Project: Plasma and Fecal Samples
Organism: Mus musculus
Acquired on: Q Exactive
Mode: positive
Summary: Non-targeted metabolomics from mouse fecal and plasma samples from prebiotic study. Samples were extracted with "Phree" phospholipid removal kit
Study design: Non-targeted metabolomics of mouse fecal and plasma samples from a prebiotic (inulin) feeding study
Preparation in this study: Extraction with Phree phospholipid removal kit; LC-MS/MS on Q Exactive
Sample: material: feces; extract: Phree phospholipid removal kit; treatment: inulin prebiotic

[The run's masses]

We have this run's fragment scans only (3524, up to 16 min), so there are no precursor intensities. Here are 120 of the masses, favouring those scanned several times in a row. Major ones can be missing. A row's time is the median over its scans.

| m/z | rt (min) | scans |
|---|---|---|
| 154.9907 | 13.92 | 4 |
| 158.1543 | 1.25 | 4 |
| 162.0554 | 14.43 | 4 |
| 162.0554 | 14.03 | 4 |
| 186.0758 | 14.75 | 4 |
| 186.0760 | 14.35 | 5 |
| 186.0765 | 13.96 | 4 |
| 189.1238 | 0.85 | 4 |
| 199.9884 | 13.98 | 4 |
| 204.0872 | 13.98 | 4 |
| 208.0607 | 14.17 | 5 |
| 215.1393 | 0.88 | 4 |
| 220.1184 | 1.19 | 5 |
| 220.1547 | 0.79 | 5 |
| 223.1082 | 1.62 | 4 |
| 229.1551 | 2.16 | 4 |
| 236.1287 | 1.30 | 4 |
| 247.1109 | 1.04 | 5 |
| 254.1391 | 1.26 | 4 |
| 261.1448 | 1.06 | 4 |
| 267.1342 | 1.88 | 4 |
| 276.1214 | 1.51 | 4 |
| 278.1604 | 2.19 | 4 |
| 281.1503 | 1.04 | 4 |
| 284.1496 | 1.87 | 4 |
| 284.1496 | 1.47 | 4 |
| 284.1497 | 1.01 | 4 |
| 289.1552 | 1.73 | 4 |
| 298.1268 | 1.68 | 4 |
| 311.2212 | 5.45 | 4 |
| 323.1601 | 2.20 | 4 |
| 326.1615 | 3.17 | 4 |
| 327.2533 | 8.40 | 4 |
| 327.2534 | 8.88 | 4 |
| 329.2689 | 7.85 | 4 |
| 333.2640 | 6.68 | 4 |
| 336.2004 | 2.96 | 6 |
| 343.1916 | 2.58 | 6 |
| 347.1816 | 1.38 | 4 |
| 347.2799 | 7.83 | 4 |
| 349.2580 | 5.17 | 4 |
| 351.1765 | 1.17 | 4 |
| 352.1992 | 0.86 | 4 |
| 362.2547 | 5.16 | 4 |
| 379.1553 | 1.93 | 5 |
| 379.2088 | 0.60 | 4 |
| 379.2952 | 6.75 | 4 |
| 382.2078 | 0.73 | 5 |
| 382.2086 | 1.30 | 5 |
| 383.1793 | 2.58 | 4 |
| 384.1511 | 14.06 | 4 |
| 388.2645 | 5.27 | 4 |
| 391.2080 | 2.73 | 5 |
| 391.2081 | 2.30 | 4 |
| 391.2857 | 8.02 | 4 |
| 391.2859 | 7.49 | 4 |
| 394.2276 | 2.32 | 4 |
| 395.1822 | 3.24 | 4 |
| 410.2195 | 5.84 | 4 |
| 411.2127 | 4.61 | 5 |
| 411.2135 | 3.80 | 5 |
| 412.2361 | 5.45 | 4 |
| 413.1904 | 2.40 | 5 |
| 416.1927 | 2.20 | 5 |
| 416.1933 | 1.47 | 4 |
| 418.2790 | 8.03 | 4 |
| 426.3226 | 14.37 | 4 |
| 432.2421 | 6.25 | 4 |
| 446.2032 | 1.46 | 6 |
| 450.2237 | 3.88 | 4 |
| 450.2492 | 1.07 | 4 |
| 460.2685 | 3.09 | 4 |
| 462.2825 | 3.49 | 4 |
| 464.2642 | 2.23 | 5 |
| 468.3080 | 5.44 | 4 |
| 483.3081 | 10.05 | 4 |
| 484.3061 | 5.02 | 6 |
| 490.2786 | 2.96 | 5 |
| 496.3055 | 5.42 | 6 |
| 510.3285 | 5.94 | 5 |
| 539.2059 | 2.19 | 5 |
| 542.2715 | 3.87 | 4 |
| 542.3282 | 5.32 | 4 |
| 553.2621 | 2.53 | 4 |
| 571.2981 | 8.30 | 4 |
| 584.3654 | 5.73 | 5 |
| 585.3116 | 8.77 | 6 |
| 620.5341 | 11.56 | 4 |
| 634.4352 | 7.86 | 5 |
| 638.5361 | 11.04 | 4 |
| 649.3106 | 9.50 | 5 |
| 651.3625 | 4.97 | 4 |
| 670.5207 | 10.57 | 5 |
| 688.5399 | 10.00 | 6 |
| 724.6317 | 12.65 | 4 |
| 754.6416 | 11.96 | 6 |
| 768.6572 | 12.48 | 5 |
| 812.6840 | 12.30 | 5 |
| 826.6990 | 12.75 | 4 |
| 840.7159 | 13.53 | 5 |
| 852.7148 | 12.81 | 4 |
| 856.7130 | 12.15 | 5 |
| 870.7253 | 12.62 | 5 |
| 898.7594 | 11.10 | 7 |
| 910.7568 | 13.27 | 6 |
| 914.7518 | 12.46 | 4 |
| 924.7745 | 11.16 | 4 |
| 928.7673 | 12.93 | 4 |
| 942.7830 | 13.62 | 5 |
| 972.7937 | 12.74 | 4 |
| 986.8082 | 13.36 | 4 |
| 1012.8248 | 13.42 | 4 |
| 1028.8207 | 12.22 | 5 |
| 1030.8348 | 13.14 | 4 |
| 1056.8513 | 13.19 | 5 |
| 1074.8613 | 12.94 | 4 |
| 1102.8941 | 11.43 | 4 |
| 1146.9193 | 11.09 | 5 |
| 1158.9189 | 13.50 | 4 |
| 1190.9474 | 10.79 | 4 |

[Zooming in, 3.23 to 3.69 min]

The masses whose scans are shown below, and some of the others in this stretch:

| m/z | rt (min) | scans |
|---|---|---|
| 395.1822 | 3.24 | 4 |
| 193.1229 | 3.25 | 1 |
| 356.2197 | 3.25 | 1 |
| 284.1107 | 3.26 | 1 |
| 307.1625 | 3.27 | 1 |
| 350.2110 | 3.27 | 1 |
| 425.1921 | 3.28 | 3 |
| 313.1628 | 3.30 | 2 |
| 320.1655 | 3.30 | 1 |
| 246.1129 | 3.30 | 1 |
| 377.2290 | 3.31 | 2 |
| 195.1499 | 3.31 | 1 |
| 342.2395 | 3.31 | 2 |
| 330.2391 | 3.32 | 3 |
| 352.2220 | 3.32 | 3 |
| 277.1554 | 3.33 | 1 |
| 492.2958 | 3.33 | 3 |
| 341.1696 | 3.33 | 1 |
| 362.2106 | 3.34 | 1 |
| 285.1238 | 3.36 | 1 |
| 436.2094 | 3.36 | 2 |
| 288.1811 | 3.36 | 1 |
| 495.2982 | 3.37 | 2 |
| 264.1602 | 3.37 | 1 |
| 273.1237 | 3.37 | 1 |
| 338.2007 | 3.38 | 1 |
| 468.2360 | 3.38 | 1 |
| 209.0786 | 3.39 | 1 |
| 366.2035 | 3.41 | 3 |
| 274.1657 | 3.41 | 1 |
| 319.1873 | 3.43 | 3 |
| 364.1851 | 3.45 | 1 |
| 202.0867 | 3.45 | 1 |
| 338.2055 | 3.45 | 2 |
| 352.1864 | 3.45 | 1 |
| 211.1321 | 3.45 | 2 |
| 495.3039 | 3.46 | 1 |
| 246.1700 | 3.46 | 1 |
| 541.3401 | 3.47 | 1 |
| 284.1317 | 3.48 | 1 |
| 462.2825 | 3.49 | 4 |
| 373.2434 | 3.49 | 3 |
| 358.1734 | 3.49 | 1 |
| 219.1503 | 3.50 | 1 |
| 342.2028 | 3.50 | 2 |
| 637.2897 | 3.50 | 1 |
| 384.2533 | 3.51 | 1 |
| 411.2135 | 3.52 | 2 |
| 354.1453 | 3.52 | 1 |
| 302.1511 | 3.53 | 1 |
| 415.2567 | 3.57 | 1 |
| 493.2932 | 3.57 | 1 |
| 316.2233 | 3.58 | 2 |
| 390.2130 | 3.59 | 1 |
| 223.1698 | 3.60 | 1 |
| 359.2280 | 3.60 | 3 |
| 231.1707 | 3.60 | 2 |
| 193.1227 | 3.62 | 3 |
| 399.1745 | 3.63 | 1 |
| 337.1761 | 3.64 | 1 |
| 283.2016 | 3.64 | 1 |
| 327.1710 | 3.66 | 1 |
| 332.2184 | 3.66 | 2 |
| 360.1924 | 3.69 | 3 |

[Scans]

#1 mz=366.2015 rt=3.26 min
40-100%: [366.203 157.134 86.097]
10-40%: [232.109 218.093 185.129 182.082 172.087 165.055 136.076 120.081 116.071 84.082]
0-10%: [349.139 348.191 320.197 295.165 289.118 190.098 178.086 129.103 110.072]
Likely formula C18H27N3O5 ([M+H]+, ion C18H28N3O5+). Estimated probability 0.94.
Ranked candidates for C18H27N3O5 [M+H]+:
Ile-Ala-Tyr, CCC(C)C(N)C(=O)NC(C)C(=O)NC(Cc1ccc(O)cc1)C(=O)O, p=17%
Ala-Ile-Tyr, CCC(C)C(NC(=O)C(C)N)C(=O)NC(Cc1ccc(O)cc1)C(=O)O, p=10%
Leu-Ala-Tyr, CC(C)CC(N)C(=O)NC(C)C(=O)NC(Cc1ccc(O)cc1)C(=O)O, p=6%
not listed, p=67%
Peaks:
84.082 C5H10N+
86.097 C5H12N+
110.072 C5H8N3+
116.071 C5H10NO2+
120.081 C8H10N+
129.103 C6H13N2O+
136.076 C8H10NO+
157.134 C8H17N2O+
165.055 C9H9O3+
172.087 C10H10N3+ loss of C8H18O5
178.086 C10H12NO2+ loss of C8H16N2O3
182.082 C9H12NO3+ loss of C9H16N2O2
185.129 C9H17N2O2+ loss of C9H11NO3
190.098 C10H12N3O+ loss of C8H16O4
218.093 C11H12N3O2+ loss of C7H16O3
232.109 C12H14N3O2+ loss of C6H14O3
289.118 C15H17N2O4+
295.165 C15H23N2O4+ loss of C3H5NO
320.197 C17H26N3O3+ loss of CH2O2
348.191 C18H26N3O4+ loss of H2O
366.203 C18H28N3O5+ (precursor)

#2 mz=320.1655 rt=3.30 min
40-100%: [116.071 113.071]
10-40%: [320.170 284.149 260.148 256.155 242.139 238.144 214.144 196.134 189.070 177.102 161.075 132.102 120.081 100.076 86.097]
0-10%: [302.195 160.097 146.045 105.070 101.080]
Likely formula C13H25N3O4S ([M+H]+, ion C13H26N3O4S+). A better scan would help confirm this. Estimated probability 0.74.
Peaks:
86.097 C5H12N+
100.076 C5H10NO+
105.070 C8H9+
113.071 C5H9N2O+
116.071 C5H10NO2+
120.081 C8H10N+
132.102 C6H14NO2+ loss of C7H12N2O2S
146.045 C5H8NO4+ loss of C8H18N2S
160.097 C7H14NO3+ loss of C6H12N2OS
161.075 C6H13N2OS+ loss of C7H13NO3
177.102 C10H13N2O+
189.070 C7H13N2O2S+ loss of C6H13NO2
196.134 C11H18NO2+ loss of C2H8N2O2S
214.144 C11H20NO3+ loss of C2H6N2OS
238.144 C13H20NO3+
242.139 C12H20NO4+ loss of CH6N2S
256.155 C13H22NO4+ loss of H4N2S

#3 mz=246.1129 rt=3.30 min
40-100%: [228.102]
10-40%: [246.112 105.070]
Ion formula C14H16NO3+; adduct and structure open. Estimated probability 1.00.
Peaks:
105.070 C8H9+ loss of C6H7NO3
228.102 C14H14NO2+ loss of H2O
246.112 C14H16NO3+ (precursor)

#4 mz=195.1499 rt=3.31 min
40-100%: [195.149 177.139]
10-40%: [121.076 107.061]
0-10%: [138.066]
Ion formula C11H19N2O+; adduct and structure open. Estimated probability 0.96. Likely class: Pyridines and derivatives.
Peaks:
107.061 C6H7N2+ loss of C5H12O
121.076 C7H9N2+ loss of C4H10O
177.139 C11H17N2+ loss of H2O
195.149 C11H19N2O+ (precursor)

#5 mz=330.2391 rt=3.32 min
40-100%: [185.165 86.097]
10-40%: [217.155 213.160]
[M+H]+ of C16H31N3O4; a weak lead is Ile-Val-Val, CCC(C)C(N)C(=O)NC(C(=O)NC(C(=O)O)C(C)C)C(C)C or something close to it. Estimated probability 0.52.
Ranked candidates for C16H31N3O4 [M+H]+:
Ile-Val-Val, CCC(C)C(N)C(=O)NC(C(=O)NC(C(=O)O)C(C)C)C(C)C, p=22%
Leu-Val-Val, CC(C)CC(N)C(=O)NC(C(=O)NC(C(=O)O)C(C)C)C(C)C, p=19%
Val-Leu-Val, CC(C)CC(NC(=O)C(N)C(C)C)C(=O)NC(C(=O)O)C(C)C, p=3%
not listed, p=56%
Peaks:
86.097 C5H12N+
185.165 C10H21N2O+ loss of C6H11NO3
213.160 C11H21N2O2+ loss of C5H11NO2
217.155 C10H21N2O3+ loss of C6H11NO

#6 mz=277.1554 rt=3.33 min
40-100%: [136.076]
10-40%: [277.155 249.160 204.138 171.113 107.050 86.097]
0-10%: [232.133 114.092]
Cyclo(Tyr-Leu), C15H20N2O3, [M+H]+, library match (level 2). SMILES CC(C)CC1NC(=O)C(Cc2ccc(O)cc2)NC1=O No standard was run, so an isomer is possible.
Peaks:
86.097 C5H12N+ loss of C10H9NO3
107.050 C7H7O+ loss of C8H14N2O2
114.092 C6H12NO+ loss of C9H9NO2
136.076 C8H10NO+ loss of C7H11NO2
171.113 C8H15N2O2+ loss of C7H6O
204.138 C13H18NO+ loss of C2H3NO2
232.133 C14H18NO2+ loss of CH3NO
249.160 C14H21N2O2+ loss of CO
277.155 C15H21N2O3+ (precursor)

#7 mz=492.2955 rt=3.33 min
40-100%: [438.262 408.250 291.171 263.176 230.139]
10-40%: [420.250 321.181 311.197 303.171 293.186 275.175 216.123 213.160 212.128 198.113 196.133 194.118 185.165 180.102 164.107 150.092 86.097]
Likely formula C22H41N3O9 ([M+H]+, ion C22H42N3O9+). Estimated probability 0.78.
Ranked candidates for C22H41N3O9 [M+H]+:
CC(C)CC(NC(=O)C(NCC(=O)C(O)C(O)C(O)CO)C(C)C)C(=O)NC(C(=O)O)C(C)C (in silico), p=12%
not listed, p=88%
Peaks:
86.097 C5H12N+
150.092 C9H12NO+
164.107 C10H14NO+
180.102 C10H14NO2+
185.165 C10H21N2O+
194.118 C11H16NO2+
196.133 C11H18NO2+
198.113 C10H16NO3+
212.128 C11H18NO3+
213.160 C11H21N2O2+
216.123 C10H18NO4+
230.139 C11H20NO4+
263.176 C15H23N2O2+
311.197 C16H27N2O4+ loss of C6H15NO5
408.250 C21H34N3O5+
420.250 C22H34N3O5+
438.262 C22H36N3O6+ loss of 3 H2O

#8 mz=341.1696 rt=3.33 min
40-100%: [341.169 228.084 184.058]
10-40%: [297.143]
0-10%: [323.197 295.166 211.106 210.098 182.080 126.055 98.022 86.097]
Likely formula C14H26N2O6 ([M+Na]+, ion C14H26N2NaO6+). Estimated probability 0.98.
Peaks:
86.097 C5H12N+
98.022 C2H5NNaO2+
126.055 C6H8NO2+
182.080 C7H13NNaO3+ loss of C7H13NO3
184.058 C6H11NNaO4+ loss of C8H15NO2
210.098 C7H16NO6+ loss of C7H10NNa
211.106 C8H16N2NaO3+ loss of C6H10O3
228.084 C8H15NNaO5+ loss of C6H11NO
297.143 C12H22N2NaO5+ loss of C2H4O
341.169 C14H26N2NaO6+ (precursor)

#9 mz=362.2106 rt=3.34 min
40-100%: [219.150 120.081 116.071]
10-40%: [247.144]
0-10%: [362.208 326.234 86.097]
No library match. Candidate ion formulas, none certain: C16H32N3O4S+ 0.33. Low-mass fragments fit 120.081 C8H10N+, 116.071 C5H10NO2+, 86.097 C5H12N+.

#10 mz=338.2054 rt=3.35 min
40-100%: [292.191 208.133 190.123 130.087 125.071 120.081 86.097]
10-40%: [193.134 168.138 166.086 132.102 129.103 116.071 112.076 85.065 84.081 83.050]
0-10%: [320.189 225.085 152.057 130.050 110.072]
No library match. No formula scored well. Low-mass fragments fit 130.050 C5H8NO3+, 125.071 C6H9N2O+, 120.081 C8H10N+, 116.071 C5H10NO2+, 112.076 C6H10NO+, 86.097 C5H12N+, 85.065 C5H9O+, 84.081 C5H10N+, 83.050 C5H7O+.

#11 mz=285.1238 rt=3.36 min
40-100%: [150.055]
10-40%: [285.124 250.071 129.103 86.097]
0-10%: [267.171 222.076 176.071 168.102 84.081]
Ion formula C16H17N2O3+; adduct and structure open. Estimated probability 0.99.
Peaks:
84.081 C5H10N+
150.055 C8H8NO2+ loss of C8H9NO
176.071 C10H10NO2+ loss of C6H7NO
285.124 C16H17N2O3+ (precursor)

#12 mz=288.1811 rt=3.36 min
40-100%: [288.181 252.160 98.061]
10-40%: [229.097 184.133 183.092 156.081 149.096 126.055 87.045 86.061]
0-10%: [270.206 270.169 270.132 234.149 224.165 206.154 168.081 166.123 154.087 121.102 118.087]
Likely formula C14H25NO5 ([M+H]+, ion C14H26NO5+). Estimated probability 0.85.
Peaks:
86.061 C4H8NO+
87.045 C4H7O2+
98.061 C5H8NO+ loss of C9H18O4
118.087 C5H12NO2+ loss of C9H14O3
121.102 C9H13+ loss of C5H13NO5
126.055 C6H8NO2+ loss of C8H18O3
149.096 C10H13O+
154.087 C8H12NO2+ loss of C6H14O3
156.081 C11H10N+
166.123 C10H16NO+ loss of C4H10O4
184.133 C10H18NO2+ loss of C4H8O3
206.154 C13H20NO+
224.165 C13H22NO2+ loss of CH2O2 + H2O
234.149 C14H20NO2+ loss of 3 H2O
252.160 C14H22NO3+ loss of 2 H2O
270.169 C14H24NO4+ loss of H2O
288.181 C14H26NO5+ (precursor)

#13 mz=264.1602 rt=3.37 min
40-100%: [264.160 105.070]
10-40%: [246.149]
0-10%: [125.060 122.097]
Likely formula C15H21NO3 ([M+H]+, ion C15H22NO3+). Estimated probability 0.90.
Ranked candidates for C15H21NO3 [M+H]+:
O=C(O)C1CCC(O)C(NCCc2ccccc2)C1 (in silico), p=7%
7-oxo-7-(2-phenylethylamino)heptanoic acid, O=C(O)CCCCCC(=O)NCCc1ccccc1 (in silico), p=6%
not listed, p=87%
Peaks:
105.070 C8H9+ loss of C7H13NO3
122.097 C8H12N+ loss of C7H10O3
125.060 C7H9O2+ loss of C8H13NO
246.149 C15H20NO2+ loss of H2O
264.160 C15H22NO3+ (precursor)

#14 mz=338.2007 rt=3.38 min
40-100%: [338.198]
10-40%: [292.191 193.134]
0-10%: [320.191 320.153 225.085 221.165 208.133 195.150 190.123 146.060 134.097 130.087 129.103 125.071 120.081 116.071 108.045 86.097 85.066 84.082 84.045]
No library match. No formula scored well. Mass differences fit H2O to 320.191. Low-mass fragments fit 134.097 C9H12N+, 129.103 C6H13N2O+, 125.071 C6H9N2O+, 120.081 C8H10N+, 116.071 C5H10NO2+, 108.045 C6H6NO+, 86.097 C5H12N+, 85.066 C5H9O+, 84.082 C5H10N+, 84.045 C4H6NO+.

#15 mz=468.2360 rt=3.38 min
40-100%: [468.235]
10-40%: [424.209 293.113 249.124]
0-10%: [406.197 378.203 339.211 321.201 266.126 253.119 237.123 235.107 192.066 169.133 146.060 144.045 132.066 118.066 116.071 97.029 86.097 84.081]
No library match. Candidate ion formulas, none certain: C22H34N3O8+ 0.23. Low-mass fragments fit 132.066 C5H10NO3+, 118.066 C8H8N+, 116.071 C5H10NO2+, 97.029 C5H5O2+, 86.097 C5H12N+, 84.081 C5H10N+.

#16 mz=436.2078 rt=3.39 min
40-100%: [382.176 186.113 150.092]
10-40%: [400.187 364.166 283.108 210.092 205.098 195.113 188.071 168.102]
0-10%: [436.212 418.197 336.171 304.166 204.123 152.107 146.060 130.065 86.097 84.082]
Ion formula C21H30N3O7+; adduct and structure open. This ion alone may not settle the call. Estimated probability 0.91.
Peaks:
84.082 C5H10N+
86.097 C5H12N+
130.065 C9H8N+
146.060 C9H8NO+
150.092 C9H12NO+
152.107 C9H14NO+
168.102 C9H14NO2+
186.113 C9H16NO3+
188.071 C11H10NO2+
195.113 C10H15N2O2+
204.123 C9H18NO4+
205.098 C11H13N2O2+
210.092 C14H12NO+
304.166 C16H22N3O3+ loss of C5H8O4
336.171 C20H22N3O2+
364.166 C21H22N3O3+
382.176 C21H24N3O4+ loss of 3 H2O
400.187 C21H26N3O5+ loss of 2 H2O
418.197 C21H28N3O6+ loss of H2O
436.212 C21H30N3O7+ (precursor)

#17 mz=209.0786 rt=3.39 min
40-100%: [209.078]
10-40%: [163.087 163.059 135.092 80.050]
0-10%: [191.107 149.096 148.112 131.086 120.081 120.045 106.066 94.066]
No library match. No formula scored well. Low-mass fragments fit 135.092 C8H11N2+, 106.066 C7H8N+, 80.050 C5H6N+.

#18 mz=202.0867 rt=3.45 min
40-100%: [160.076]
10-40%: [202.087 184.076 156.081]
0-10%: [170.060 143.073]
Ion formula C12H12NO2+; adduct and structure open. Estimated probability 0.99.
Peaks:
156.081 C11H10N+ loss of CH2O2
160.076 C10H10NO+ loss of C2H2O
170.060 C11H8NO+ loss of CH4O
184.076 C12H10NO+ loss of H2O
202.087 C12H12NO2+ (precursor)

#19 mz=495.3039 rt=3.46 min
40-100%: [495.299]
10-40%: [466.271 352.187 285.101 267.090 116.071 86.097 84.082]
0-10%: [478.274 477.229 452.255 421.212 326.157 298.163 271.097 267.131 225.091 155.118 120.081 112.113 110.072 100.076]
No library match. No formula scored well. Low-mass fragments fit 120.081 C8H10N+, 116.071 C5H10NO2+, 112.113 C7H14N+, 100.076 C5H10NO+, 86.097 C5H12N+, 84.082 C5H10N+.

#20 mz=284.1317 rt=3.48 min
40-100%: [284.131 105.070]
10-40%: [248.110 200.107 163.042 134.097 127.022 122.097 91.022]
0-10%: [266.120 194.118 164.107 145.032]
Likely formula C14H21NO3S ([M+H]+, ion C14H22NO3S+). Estimated probability 0.85.
Peaks:
91.022 C3H7OS+ loss of C11H15NO2
105.070 C8H9+ loss of C6H13NO3S
122.097 C8H12N+ loss of C6H10O3S
127.022 C6H7OS+ loss of C8H15NO2
134.097 C9H12N+ loss of C5H10O3S
145.032 C6H9O2S+ loss of C8H13NO
163.042 C6H11O3S+ loss of C8H11N
164.107 C10H14NO+ loss of C4H8O2S
194.118 C11H16NO2+ loss of C3H6OS
200.107 C13H14NO+
248.110 C14H18NOS+ loss of 2 H2O
284.131 C14H22NO3S+ (precursor)

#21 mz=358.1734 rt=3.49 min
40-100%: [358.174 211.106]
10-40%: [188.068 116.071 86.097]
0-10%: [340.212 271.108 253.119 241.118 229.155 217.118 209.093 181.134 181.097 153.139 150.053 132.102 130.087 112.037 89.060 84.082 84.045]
Likely formula C17H25N3O4 ([M+Na]+, ion C17H25N3NaO4+). This ion alone may not settle the call. Estimated probability 0.91.
Peaks:
84.045 C4H6NO+
84.082 C5H10N+
86.097 C5H12N+
112.037 C3H7NNaO2+
116.071 C5H10NO2+
130.087 C6H12NO2+
132.102 C6H14NO2+
150.053 C6H9NNaO2+
153.139 C9H17N2+
181.097 C9H13N2O2+ loss of C8H12NNaO2
181.134 C10H17N2O+ loss of C7H8NNaO3
188.068 C9H11NNaO2+ loss of C8H14N2O2
209.093 C10H13N2O3+ loss of C7H12NNaO
211.106 C8H16N2NaO3+ loss of C9H9NO
217.118 C9H17N2O4+ loss of C8H8NNa
229.155 C11H21N2O3+ loss of C6H4NNaO
241.118 C11H17N2O4+ loss of C6H8NNa
253.119 C12H17N2O4+ loss of C5H8NNa
271.108 C15H15N2O3+
358.174 C17H25N3NaO4+ (precursor)

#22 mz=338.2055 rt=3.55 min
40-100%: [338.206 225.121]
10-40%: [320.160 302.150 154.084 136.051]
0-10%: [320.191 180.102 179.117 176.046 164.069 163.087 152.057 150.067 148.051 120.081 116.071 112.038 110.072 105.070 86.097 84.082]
Likely formula C15H29N3O4 ([M+Na]+, ion C15H29N3NaO4+). This ion alone may not settle the call. Estimated probability 0.93.
Peaks:
84.082 C5H10N+
86.097 C5H12N+
105.070 C8H9+
110.072 C5H8N3+
112.038 C3H7NNaO2+
116.071 C5H10NO2+
120.081 C8H10N+
136.051 C6H6N3O+
148.051 C7H6N3O+
150.067 C7H8N3O+
154.084 C6H13NNaO2+ loss of C9H16N2O2
163.087 C9H11N2O+
164.069 C7H11NNaO2+ loss of C8H18N2O2
179.117 C10H15N2O+
180.102 C10H14NO2+
225.121 C9H18N2NaO3+ loss of C6H11NO
338.206 C15H29N3NaO4+ (precursor)

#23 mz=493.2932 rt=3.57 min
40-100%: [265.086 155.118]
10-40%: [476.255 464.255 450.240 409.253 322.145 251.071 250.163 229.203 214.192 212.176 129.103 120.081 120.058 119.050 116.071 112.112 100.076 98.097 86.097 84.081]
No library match. No formula scored well. Low-mass fragments fit 129.103 C6H13N2O+, 120.081 C8H10N+, 116.071 C5H10NO2+, 112.112 C7H14N+, 100.076 C5H10NO+, 98.097 C6H12N+, 86.097 C5H12N+, 84.081 C5H10N+.

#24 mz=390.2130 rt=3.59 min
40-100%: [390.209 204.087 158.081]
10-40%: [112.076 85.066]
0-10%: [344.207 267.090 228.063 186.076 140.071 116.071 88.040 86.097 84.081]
Ion formula C18H32NO8+; adduct and structure open. Estimated probability 0.99.
Peaks:
84.081 C5H10N+
85.066 C5H9O+
86.097 C5H12N+
88.040 C3H6NO2+
112.076 C6H10NO+
116.071 C5H10NO2+
140.071 C7H10NO2+
158.081 C7H12NO3+
186.076 C8H12NO4+
204.087 C8H14NO5+ loss of C10H18O3
344.207 C17H30NO6+ loss of CH2O2
390.209 C18H32NO8+ (precursor)

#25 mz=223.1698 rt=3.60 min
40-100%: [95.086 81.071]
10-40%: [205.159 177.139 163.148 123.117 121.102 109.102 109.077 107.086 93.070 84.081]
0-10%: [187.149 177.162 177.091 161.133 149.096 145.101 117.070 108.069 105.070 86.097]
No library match. No formula scored well. Mass differences fit H2O to 205.159, C2H4O2 to 163.148. Low-mass fragments fit 163.148 C12H19+, 161.133 C12H17+, 123.117 C9H15+, 121.102 C9H13+, 109.102 C8H13+, 107.086 C8H11+, 105.070 C8H9+, 95.086 C7H11+, 93.070 C7H9+, 86.097 C5H12N+, 81.071 C6H9+.

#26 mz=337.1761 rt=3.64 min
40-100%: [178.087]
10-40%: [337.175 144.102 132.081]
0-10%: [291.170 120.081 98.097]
Likely formula C17H24N2O5 ([M+H]+, ion C17H25N2O5+). Estimated probability 0.99.
Ranked candidates for C17H24N2O5 [M+H]+:
CC(C)CC(NC(=O)C(Cc1ccccc1)NCC(=O)O)C(=O)O, p=23%
CCC(C)C(NC(=O)C(Cc1ccccc1)NCC(=O)O)C(=O)O (in silico), p=9%
not listed, p=68%
Peaks:
98.097 C6H12N+
120.081 C8H10N+
132.081 C9H10N+
144.102 C7H14NO2+ loss of C10H11NO3
178.087 C10H12NO2+ loss of C7H13NO3
291.170 C16H23N2O3+ loss of CH2O2
337.175 C17H25N2O5+ (precursor)

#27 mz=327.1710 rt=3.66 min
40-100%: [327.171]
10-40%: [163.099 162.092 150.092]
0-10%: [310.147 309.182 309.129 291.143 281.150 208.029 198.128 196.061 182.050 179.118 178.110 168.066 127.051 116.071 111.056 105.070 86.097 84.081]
Best formula C19H22N2O3 as [M+H]+; not identified further.
Peaks:
84.081 C5H10N+
86.097 C5H12N+
105.070 C8H9+
111.056 C5H7N2O+
116.071 C5H10NO2+
127.051 C5H7N2O2+
150.092 C9H12NO+ loss of C10H11NO2
162.092 C10H12NO+ loss of C9H11NO2
163.099 C10H13NO+•
168.066 C8H10NO3+ loss of C11H13N
178.110 C10H14N2O+•
179.118 C10H15N2O+ loss of C9H8O2
198.128 C14H16N+ loss of C5H7NO3
327.171 C19H23N2O3+ (precursor)

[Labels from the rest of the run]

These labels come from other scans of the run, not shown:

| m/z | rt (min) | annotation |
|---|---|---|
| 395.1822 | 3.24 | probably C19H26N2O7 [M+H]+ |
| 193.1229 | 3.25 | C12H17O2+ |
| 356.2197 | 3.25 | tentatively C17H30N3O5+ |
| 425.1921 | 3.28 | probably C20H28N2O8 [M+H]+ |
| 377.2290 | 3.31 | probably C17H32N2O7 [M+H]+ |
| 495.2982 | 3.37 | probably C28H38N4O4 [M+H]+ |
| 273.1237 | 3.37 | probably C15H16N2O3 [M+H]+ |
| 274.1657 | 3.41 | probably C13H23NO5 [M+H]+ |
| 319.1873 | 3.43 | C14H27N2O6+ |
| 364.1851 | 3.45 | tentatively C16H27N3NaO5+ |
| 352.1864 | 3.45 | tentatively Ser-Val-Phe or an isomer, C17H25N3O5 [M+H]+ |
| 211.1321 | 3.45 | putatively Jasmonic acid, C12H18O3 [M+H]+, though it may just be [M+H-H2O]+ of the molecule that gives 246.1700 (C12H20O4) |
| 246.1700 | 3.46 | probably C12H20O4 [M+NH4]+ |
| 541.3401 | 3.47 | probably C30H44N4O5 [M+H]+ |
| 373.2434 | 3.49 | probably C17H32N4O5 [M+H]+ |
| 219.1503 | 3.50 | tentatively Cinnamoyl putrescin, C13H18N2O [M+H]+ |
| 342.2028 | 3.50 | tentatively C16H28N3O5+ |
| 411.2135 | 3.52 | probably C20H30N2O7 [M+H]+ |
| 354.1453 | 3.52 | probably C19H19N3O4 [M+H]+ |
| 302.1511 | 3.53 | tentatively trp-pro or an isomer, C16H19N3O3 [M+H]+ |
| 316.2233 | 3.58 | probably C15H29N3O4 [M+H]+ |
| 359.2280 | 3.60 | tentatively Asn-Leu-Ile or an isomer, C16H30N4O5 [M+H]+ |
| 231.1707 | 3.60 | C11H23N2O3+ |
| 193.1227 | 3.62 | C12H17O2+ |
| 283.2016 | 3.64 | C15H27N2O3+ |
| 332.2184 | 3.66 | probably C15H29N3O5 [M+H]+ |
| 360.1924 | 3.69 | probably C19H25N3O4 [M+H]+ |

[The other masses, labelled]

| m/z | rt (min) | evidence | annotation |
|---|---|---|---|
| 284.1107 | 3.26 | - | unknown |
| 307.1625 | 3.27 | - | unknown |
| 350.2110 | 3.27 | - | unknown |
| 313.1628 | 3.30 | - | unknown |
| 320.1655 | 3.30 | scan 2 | probably C13H25N3O4S [M+H]+ |
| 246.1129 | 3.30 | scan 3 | C14H16NO3+ |
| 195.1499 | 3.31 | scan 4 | C11H19N2O+ |
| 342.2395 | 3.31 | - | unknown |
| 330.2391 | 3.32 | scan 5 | tentatively Ile-Val-Val or an isomer, C16H31N3O4 [M+H]+ |
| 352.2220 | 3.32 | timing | probably [M+Na]+ of the molecule that gives 330.2391 (tentatively Ile-Val-Val or an isomer) |
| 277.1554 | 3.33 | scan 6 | putatively Cyclo(Tyr-Leu) or an isomer, C15H20N2O3 [M+H]+ |
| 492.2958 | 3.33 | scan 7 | probably C22H41N3O9 [M+H]+ |
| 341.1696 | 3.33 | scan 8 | probably C14H26N2O6 [M+Na]+ |
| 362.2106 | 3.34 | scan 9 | unknown |
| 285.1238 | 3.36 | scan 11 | C16H17N2O3+ |
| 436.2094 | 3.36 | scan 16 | probably C21H30N3O7+ |
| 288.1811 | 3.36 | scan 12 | probably C14H25NO5 [M+H]+ |
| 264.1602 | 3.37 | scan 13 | probably C15H21NO3 [M+H]+ |
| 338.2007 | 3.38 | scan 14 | unknown |
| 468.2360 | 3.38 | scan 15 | unknown |
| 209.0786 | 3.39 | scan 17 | unknown |
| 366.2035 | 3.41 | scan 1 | probably C18H27N3O5 [M+H]+ |
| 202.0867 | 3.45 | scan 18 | C12H12NO2+ |
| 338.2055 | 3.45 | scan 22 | probably C15H29N3O4 [M+Na]+ |
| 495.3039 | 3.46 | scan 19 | unknown |
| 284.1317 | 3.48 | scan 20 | probably C14H21NO3S [M+H]+ |
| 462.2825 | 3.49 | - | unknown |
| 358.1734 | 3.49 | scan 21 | probably C17H25N3O4 [M+Na]+ |
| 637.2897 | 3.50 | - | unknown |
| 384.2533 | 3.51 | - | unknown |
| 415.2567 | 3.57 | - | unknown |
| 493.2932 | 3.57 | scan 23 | unknown |
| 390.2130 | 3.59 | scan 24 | C18H32NO8+ |
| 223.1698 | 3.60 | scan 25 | unknown |
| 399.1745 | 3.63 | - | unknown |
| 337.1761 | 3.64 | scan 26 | probably C17H24N2O5 [M+H]+ |
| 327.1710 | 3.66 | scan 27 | probably C19H22N2O3 [M+H]+ |

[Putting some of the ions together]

- At 3.32 min, 2 masses probably come from one molecule, tentatively Ile-Val-Val or an isomer (C16H31N3O4): 330.2391 [M+H]+ and 352.2220 [M+Na]+.